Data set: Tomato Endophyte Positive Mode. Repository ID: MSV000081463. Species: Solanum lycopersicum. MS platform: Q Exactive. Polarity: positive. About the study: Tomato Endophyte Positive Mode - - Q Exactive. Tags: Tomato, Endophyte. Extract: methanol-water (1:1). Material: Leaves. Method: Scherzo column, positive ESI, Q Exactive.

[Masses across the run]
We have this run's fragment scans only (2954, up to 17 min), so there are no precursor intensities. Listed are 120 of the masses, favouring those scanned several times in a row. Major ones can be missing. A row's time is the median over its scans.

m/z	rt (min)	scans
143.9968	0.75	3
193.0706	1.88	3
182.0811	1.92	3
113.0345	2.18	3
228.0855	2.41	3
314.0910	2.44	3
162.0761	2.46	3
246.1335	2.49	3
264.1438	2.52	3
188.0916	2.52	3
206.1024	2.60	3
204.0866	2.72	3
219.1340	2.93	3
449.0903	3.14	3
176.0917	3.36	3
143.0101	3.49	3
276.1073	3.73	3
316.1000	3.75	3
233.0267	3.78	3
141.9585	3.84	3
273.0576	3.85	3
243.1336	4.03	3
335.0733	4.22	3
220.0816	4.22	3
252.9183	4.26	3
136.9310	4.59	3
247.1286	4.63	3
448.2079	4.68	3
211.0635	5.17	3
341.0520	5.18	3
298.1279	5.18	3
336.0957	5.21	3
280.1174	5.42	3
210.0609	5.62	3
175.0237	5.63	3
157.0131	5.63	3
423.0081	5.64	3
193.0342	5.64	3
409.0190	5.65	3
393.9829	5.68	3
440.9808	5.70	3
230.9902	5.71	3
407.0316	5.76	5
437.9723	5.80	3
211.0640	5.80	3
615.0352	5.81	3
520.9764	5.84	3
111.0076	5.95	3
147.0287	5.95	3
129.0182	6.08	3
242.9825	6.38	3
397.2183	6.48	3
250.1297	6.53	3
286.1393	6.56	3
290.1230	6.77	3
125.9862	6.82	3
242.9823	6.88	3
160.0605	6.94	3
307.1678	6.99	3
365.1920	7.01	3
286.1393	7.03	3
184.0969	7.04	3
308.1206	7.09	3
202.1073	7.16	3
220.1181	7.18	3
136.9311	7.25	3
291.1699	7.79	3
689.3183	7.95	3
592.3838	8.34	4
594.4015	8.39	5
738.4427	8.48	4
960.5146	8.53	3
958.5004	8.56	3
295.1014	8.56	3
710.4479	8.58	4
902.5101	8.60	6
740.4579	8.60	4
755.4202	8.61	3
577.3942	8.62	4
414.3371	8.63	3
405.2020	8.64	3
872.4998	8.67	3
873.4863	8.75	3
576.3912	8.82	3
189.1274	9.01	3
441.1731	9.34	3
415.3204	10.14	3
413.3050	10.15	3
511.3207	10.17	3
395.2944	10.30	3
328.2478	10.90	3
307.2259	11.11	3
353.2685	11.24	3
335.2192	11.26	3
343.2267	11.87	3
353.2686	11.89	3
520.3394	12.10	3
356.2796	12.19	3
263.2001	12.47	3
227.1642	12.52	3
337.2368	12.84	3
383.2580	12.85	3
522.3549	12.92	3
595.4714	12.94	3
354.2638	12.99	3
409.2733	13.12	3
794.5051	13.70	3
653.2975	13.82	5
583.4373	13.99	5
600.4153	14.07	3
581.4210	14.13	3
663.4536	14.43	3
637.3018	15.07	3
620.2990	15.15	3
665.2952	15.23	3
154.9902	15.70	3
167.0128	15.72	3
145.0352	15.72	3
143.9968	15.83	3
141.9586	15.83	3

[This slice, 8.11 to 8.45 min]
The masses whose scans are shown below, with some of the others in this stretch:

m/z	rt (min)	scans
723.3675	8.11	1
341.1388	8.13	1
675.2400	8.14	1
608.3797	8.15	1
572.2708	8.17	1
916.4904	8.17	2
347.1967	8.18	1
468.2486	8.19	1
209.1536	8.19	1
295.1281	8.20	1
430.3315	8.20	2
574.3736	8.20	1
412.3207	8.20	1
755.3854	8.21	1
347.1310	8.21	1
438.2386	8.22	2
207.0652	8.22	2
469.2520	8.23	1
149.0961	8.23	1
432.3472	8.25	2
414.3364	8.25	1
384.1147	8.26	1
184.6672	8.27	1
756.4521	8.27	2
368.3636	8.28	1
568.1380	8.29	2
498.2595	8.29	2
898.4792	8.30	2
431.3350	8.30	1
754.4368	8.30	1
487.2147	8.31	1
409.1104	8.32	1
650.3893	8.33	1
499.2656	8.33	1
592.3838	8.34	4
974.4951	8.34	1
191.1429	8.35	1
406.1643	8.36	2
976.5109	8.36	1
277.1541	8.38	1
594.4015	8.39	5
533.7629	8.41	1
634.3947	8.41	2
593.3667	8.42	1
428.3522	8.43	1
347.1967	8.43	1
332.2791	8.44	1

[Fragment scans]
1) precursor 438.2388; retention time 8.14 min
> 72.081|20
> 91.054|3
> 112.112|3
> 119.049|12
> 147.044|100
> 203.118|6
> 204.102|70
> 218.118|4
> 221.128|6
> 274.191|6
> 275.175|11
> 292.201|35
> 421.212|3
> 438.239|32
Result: [M+H]+ of C25H31N3O4. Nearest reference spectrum Dicoumaroyl Spermidine, O=C(C=Cc1ccc(O)cc1)NCCCCNCCCNC(=O)C=Cc1ccc(O)cc1; the fit is partial, so an isomer is as likely. Class: Benzenoids > Benzene and substituted derivatives.
Fragment ions: 72.081: C4H10N+ | 119.049: C8H7O+ | 147.044: C9H7O2+ | 203.118: C12H15N2O+ | 204.102: C12H14NO2+ | 221.128: C12H17N2O2+ | 274.191: C16H24N3O+ | 275.175: C16H23N2O2+ | 292.201: C16H26N3O2+ | 421.212: C25H29N2O4+ | 438.239: C25H32N3O4+ (precursor)

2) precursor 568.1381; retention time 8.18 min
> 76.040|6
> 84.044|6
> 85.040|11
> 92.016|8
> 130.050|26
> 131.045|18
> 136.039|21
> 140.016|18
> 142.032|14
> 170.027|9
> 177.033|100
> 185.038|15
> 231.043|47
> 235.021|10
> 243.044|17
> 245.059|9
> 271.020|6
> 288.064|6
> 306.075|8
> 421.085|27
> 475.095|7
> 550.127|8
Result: Ion formula probably C19H30N5O11S2+. Another ion of the same compound would help confirm this. Confidence 0.75.
Fragment ions: 76.040: C2H6NO2+ | 84.044: C4H6NO+ | 85.040: C3H5N2O+ | 92.016: C2H6NOS+ | 130.050: C5H8NO3+ | 131.045: C4H7N2O3+ | 136.039: C7H6NO2+ | 140.016: C6H6NOS+ | 142.032: C6H8NOS+ | 170.027: C7H8NO2S+ | 475.095: C17H23N4O8S2+ | 550.127: C19H28N5O10S2+

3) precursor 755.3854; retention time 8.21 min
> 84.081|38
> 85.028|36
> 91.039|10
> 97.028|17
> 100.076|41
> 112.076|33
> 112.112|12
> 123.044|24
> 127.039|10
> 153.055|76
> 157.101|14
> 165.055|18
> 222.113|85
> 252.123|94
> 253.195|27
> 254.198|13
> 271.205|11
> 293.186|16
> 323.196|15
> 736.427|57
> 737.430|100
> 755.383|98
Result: By mass alone: 157.101 C12H13+, 153.055 C8H9O3+, 127.039 C6H7O3+, 123.044 C7H7O2+, 112.112 C7H14N+, 112.076 C6H10NO+, 100.076 C5H10NO+, 97.028 C5H5O2+, 91.039 C3H7O3+, 85.028 C4H5O2+, 84.081 C5H10N+. Often a marker: 84.081 (lysine or pipecolate immonium); isomers are possible.

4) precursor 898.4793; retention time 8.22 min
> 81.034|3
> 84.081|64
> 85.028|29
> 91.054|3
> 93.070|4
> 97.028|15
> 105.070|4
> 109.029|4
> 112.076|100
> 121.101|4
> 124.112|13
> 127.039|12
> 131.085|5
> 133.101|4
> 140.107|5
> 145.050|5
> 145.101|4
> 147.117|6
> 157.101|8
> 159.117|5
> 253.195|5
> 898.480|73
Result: Composition C45H72NO17+; not identified further. Confidence 0.95. Class: Steroids and steroid derivatives. This scan alone may not settle the call.
Fragment ions: 84.081: C5H10N+ | 85.028: C4H5O2+ | 93.070: C7H9+ | 97.028: C5H5O2+ | 112.076: C6H10NO+ | 121.101: C9H13+ | 124.112: C8H14N+ | 127.039: C6H7O3+ | 131.085: C10H11+ | 133.101: C10H13+ | 140.107: C8H14NO+ | 145.050: C6H9O4+ | 145.101: C11H13+ | 147.117: C11H15+ | 157.101: C12H13+ | 159.117: C12H15+ | 253.195: C19H25+ | 898.480: C45H72NO17+ (precursor)

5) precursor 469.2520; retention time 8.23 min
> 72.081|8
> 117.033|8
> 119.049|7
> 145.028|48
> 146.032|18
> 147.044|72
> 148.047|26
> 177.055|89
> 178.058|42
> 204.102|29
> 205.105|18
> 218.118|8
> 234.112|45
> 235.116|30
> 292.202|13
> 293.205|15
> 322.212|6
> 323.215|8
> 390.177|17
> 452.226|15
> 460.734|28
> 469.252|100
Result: Ion C26H34N3O5+, likely [M+H]+ of C26H33N3O5; structure open. What was isolated is the M+1 isotope of that ion. Confidence 0.80.

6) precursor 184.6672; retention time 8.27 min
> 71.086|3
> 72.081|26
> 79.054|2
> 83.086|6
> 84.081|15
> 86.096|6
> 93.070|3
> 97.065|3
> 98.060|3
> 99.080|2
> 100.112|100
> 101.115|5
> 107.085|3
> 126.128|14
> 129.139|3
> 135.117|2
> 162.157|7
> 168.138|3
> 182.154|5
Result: Not annotated.

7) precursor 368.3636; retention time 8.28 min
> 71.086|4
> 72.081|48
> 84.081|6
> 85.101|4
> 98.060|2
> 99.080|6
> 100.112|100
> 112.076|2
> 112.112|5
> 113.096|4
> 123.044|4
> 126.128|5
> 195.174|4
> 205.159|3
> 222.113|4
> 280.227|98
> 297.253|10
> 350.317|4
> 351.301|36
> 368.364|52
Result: Ion formula probably C22H46N3O+. This scan alone may not settle the call. Confidence 0.73.
Ranked candidates for C22H45N3O [M+H]+: C=CCCCCCCCC(=O)N(CCCCN(C)C)CCCCN(C)C (in silico) 0.13 | other 0.87
Fragment ions: 71.086: C5H11+ | 72.081: C4H10N+ | 84.081: C5H10N+ | 99.080: C6H11O+ | 100.112: C6H14N+ | 112.112: C7H14N+ | 126.128: C8H16N+ | 195.174: C13H23O+ | 368.364: C22H46N3O+ (precursor)

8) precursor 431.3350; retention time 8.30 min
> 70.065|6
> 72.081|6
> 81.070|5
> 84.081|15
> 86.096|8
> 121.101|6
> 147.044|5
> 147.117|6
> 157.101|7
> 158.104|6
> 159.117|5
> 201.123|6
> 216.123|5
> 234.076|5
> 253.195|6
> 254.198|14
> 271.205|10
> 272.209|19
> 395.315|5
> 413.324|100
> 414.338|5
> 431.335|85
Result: Ion formula probably C27H44NO3+. What was isolated is the M+1 isotope of that ion.

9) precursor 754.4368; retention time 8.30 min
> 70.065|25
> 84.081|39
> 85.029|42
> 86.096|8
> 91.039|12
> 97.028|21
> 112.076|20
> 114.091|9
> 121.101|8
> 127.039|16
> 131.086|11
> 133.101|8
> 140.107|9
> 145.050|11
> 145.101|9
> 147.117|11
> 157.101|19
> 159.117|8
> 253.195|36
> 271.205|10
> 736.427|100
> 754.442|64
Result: Precursor loses H2O to 736.427. Formula candidates: C39H64NO13+, score 0.85. Assuming C39H64NO13+: assigned ions: 736.427 C39H62NO12+, 271.205 C19H27O+, 253.195 C19H25+, 159.117 C12H15+, 157.101 C12H13+, 147.117 C11H15+, 145.101 C11H13+, 145.050 C6H9O4+, 140.107 C8H14NO+, 133.101 C10H13+, 131.086 C10H11+, 127.039 C6H7O3+, 121.101 C9H13+, 114.091 C6H12NO+, 112.076 C6H10NO+, 97.028 C5H5O2+, 91.039 C3H7O3+, 86.096 C5H12N+, 85.029 C4H5O2+, 84.081 C5H10N+, 70.065 C4H8N+.

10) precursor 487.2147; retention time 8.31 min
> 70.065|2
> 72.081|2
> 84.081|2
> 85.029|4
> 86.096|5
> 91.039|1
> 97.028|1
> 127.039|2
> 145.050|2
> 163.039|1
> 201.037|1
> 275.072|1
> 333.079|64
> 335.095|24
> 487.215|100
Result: Ion C21H36NaO11+, likely [M+Na]+ of C21H36O11; structure open. This scan alone may not settle the call. Confidence 0.86.
Fragment ions: 85.029: C4H5O2+ | 333.079: C11H18NaO10+ | 335.095: C11H20NaO10+ | 487.215: C21H36NaO11+ (precursor)

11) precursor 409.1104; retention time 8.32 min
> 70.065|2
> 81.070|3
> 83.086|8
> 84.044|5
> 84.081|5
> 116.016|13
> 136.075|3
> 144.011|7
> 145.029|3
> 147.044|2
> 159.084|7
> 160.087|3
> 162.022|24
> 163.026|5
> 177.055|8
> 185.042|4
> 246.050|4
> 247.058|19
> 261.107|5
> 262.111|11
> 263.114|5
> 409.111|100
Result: Precursor loses C6H10O5 to 247.058. By mass alone: 136.075 C8H10NO+, 84.081 C5H10N+, 84.044 C4H6NO+, 83.086 C6H11+, 81.070 C6H9+, 70.065 C4H8N+. Often a marker: 84.081 (lysine or pipecolate immonium), 84.044 (glutamate or glutamine fragment); isomers are possible.

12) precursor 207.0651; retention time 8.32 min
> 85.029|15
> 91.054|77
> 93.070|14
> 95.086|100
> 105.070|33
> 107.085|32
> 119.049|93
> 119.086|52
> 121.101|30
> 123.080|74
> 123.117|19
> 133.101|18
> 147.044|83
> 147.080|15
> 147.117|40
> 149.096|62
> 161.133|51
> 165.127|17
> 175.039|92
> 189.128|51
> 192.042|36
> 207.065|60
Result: Tentatively Sinapic acid, COc1cc(C=CC(=O)O)cc(OC)c1O (C11H12O5, [M+H-H2O]+). Confidence 0.62. Class: Cinnamic acids and derivatives.
Ranked candidates for C11H12O5 [M+H-H2O]+: Sinapic acid, COc1cc(C=CC(=O)O)cc(OC)c1O 0.62 | other 0.38
Fragment ions: 85.029: C4H5O2+ | 91.054: C7H7+ | 93.070: C7H9+ | 105.070: C8H9+ | 107.085: C8H11+ | 119.049: C8H7O+ | 119.086: C9H11+ | 123.080: C8H11O+ | 147.044: C9H7O2+ | 175.039: C10H7O3+ | 192.042: C10H8O4+• | 207.065: C11H11O4+ (precursor)

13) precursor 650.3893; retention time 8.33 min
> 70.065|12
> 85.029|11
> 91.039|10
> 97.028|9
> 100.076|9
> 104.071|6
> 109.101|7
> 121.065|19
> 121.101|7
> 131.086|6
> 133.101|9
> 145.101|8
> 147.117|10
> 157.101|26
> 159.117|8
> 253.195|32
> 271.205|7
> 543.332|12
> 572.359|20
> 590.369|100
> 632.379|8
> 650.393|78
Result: Ion C35H56NO10+, likely [M+H]+ of C35H55NO10; structure open. Confidence 0.74.
Fragment ions: 70.065: C4H8N+ | 85.029: C4H5O2+ | 91.039: C3H7O3+ | 97.028: C5H5O2+ | 100.076: C5H10NO+ | 104.071: C4H10NO2+ | 109.101: C8H13+ | 121.065: C8H9O+ | 121.101: C9H13+ | 131.086: C10H11+ | 133.101: C10H13+ | 145.101: C11H13+ | 147.117: C11H15+ | 157.101: C12H13+ | 159.117: C12H15+ | 253.195: C19H25+ | 271.205: C19H27O+ | 543.332: C32H47O7+ | 572.359: C33H50NO7+ | 590.369: C33H52NO8+ | 632.379: C35H54NO9+ | 650.393: C35H56NO10+ (precursor)

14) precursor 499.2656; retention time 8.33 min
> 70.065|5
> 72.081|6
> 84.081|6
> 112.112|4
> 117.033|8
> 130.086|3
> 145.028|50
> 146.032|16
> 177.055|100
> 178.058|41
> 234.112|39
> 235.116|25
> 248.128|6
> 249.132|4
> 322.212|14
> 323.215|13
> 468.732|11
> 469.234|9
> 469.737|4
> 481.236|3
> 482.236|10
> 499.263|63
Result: By mass alone: 84.081 C5H10N+, 72.081 C4H10N+.

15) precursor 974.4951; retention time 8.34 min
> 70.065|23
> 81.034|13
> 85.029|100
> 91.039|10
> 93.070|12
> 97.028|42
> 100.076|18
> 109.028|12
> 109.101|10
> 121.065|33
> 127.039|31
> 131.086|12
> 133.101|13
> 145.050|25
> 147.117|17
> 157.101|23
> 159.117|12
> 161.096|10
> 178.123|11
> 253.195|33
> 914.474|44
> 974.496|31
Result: Ion C47H76NO20+, likely [M+H]+ of C47H75NO20; structure open. Confidence 0.82. Class: Steroids and steroid derivatives.
Fragment ions: 70.065: C4H8N+ | 81.034: C5H5O+ | 85.029: C4H5O2+ | 91.039: C3H7O3+ | 93.070: C7H9+ | 97.028: C5H5O2+ | 100.076: C5H10NO+ | 109.028: C6H5O2+ | 109.101: C8H13+ | 121.065: C8H9O+ | 127.039: C6H7O3+ | 131.086: C10H11+ | 133.101: C10H13+ | 145.050: C6H9O4+ | 147.117: C11H15+ | 157.101: C12H13+ | 159.117: C12H15+ | 161.096: C11H13O+ | 178.123: C11H16NO+ | 253.195: C19H25+ | 914.474: C45H72NO18+ | 974.496: C47H76NO20+ (precursor)

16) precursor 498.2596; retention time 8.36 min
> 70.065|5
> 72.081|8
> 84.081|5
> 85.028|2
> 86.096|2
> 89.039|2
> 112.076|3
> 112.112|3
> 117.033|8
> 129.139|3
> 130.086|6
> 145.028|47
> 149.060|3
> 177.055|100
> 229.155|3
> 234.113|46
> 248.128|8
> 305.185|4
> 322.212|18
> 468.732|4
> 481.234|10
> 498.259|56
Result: Composition C27H36N3O6+; not identified further. Confidence 1.00. Class: Phenols.
Fragment ions: 70.065: C4H8N+ | 72.081: C4H10N+ | 84.081: C5H10N+ | 117.033: C8H5O+ | 130.086: C6H12NO2+ | 145.028: C9H5O2+ | 177.055: C10H9O3+ | 234.113: C13H16NO3+ | 248.128: C14H18NO3+ | 305.185: C17H25N2O3+ | 322.212: C17H28N3O3+ | 481.234: C27H33N2O6+ | 498.259: C27H36N3O6+ (precursor)

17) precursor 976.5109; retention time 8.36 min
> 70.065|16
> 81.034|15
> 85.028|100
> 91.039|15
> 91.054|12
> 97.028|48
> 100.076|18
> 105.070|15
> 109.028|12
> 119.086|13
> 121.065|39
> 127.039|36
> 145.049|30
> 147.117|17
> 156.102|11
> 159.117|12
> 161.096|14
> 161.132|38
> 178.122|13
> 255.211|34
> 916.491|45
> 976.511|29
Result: Ion C47H78NO20+, likely [M+H]+ of C47H77NO20; structure open. Confidence 0.88. Class: Steroids and steroid derivatives.
Fragment ions: 70.065: C4H8N+ | 81.034: C5H5O+ | 85.028: C4H5O2+ | 91.039: C3H7O3+ | 91.054: C7H7+ | 97.028: C5H5O2+ | 100.076: C5H10NO+ | 105.070: C8H9+ | 109.028: C6H5O2+ | 119.086: C9H11+ | 121.065: C8H9O+ | 127.039: C6H7O3+ | 145.049: C6H9O4+ | 147.117: C11H15+ | 156.102: C8H14NO2+ | 159.117: C12H15+ | 161.096: C11H13O+ | 161.132: C12H17+ | 178.122: C11H16NO+ | 255.211: C19H27+ | 916.491: C45H74NO18+ | 976.511: C47H78NO20+ (precursor)

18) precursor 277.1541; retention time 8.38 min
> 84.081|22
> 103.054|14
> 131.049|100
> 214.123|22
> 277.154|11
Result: Ion C15H21N2O3+, likely [M+H]+ of C15H20N2O3; structure open. Confidence 0.97.
Ranked candidates for C15H20N2O3 [M+H]+: 2-amino-6-[[(E)-3-phenylprop-2-enoyl]amino]hexanoic acid, NC(CCCCNC(=O)C=Cc1ccccc1)C(=O)O (in silico) 0.16 | other 0.84
Fragment ions: 84.081: C5H10N+ | 103.054: C8H7+ | 131.049: C9H7O+ | 214.123: C14H16NO+ | 277.154: C15H21N2O3+ (precursor)

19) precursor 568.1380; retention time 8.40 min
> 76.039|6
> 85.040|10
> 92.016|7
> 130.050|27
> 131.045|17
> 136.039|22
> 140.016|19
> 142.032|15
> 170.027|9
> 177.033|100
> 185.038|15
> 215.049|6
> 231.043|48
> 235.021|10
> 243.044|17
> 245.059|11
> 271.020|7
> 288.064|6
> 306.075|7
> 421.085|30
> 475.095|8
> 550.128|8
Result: Ion formula probably C19H30N5O11S2+. Another ion of the same compound would help confirm this. Confidence 0.77.
Fragment ions: 76.039: C2H6NO2+ | 85.040: C3H5N2O+ | 92.016: C2H6NOS+ | 130.050: C5H8NO3+ | 131.045: C4H7N2O3+ | 136.039: C7H6NO2+ | 140.016: C6H6NOS+ | 142.032: C6H8NOS+ | 170.027: C7H8NO2S+ | 475.095: C17H23N4O8S2+ | 550.128: C19H28N5O10S2+

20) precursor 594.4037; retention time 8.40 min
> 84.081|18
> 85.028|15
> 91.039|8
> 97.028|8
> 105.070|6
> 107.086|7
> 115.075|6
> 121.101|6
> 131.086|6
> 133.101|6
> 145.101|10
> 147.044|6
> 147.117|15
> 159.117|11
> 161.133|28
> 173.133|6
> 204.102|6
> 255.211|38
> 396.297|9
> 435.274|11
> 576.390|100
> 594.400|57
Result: By mass alone: 173.133 C13H17+, 161.133 C12H17+, 159.117 C12H15+, 147.117 C11H15+, 145.101 C11H13+, 133.101 C10H13+, 131.086 C10H11+, 121.101 C9H13+, 115.075 C6H11O2+, 107.086 C8H11+, 105.070 C8H9+, 97.028 C5H5O2+, 91.039 C3H7O3+, 85.028 C4H5O2+, 84.081 C5H10N+. Often a marker: 84.081 (lysine or pipecolate immonium); isomers are possible.

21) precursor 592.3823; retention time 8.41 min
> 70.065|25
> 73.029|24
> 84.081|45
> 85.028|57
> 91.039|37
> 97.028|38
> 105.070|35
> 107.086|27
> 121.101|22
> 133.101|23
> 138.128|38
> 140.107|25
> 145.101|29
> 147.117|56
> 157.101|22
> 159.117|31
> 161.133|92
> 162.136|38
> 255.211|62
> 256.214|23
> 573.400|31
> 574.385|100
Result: Ion formula probably C33H54NO8+. This scan alone may not settle the call. Confidence 0.82.
Fragment ions: 70.065: C4H8N+ | 73.029: C3H5O2+ | 84.081: C5H10N+ | 85.028: C4H5O2+ | 91.039: C3H7O3+ | 97.028: C5H5O2+ | 105.070: C8H9+ | 107.086: C8H11+ | 121.101: C9H13+ | 133.101: C10H13+ | 138.128: C9H16N+ | 140.107: C8H14NO+ | 145.101: C11H13+ | 147.117: C11H15+ | 157.101: C12H13+ | 159.117: C12H15+ | 161.133: C12H17+ | 255.211: C19H27+

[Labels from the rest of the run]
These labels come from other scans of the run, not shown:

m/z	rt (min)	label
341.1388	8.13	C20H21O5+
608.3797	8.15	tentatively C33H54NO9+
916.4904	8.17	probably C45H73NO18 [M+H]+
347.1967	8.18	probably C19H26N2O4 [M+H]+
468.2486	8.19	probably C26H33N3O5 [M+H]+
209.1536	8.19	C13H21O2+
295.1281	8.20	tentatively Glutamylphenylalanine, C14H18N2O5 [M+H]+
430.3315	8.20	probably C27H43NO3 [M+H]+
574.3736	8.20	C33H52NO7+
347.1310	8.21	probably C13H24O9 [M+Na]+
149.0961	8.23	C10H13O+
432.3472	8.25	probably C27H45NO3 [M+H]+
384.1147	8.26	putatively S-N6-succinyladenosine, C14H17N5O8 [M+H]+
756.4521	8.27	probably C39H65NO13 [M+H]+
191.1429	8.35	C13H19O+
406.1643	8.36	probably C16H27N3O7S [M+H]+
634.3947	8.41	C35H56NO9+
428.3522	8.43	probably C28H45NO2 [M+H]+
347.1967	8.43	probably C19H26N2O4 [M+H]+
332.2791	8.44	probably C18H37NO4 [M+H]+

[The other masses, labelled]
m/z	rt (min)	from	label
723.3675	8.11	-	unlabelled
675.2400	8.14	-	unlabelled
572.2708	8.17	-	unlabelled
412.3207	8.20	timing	probably [M+H-H2O]+ of the molecule that gives 430.3315 (C27H43NO3)
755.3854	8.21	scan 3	unlabelled
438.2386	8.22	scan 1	tentatively Dicoumaroyl Spermidine or an isomer, C25H31N3O4 [M+H]+
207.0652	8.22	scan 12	tentatively Sinapic acid, C11H12O5 [M+H-H2O]+
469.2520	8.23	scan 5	perhaps an isotope peak of C26H34N3O5+
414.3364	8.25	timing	probably [M+H-H2O]+ of the molecule that gives 432.3472 (C27H45NO3)
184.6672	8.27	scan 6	unlabelled
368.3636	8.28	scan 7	tentatively C22H46N3O+
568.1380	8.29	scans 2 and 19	tentatively C19H30N5O11S2+
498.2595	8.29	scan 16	C27H36N3O6+
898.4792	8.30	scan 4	probably C45H72NO17+
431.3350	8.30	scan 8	perhaps an isotope peak of C27H44NO3+
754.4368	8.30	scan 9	unlabelled
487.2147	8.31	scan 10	probably C21H36O11 [M+Na]+
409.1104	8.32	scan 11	unlabelled
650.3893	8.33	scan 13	probably C35H55NO10 [M+H]+
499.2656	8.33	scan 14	unlabelled
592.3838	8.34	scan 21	tentatively C33H54NO8+
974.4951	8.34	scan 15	probably C47H75NO20 [M+H]+
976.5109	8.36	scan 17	probably C47H77NO20 [M+H]+
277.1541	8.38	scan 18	probably C15H20N2O3 [M+H]+
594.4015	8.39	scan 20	unlabelled
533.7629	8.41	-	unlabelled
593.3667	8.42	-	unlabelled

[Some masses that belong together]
- At 8.20 min, 2 masses probably come from one molecule, C27H43NO3: 430.3315 [M+H]+ and 412.3207 [M+H-H2O]+.
- At 8.25 min, 2 masses probably come from one molecule, C27H45NO3: 432.3472 [M+H]+ and 414.3364 [M+H-H2O]+.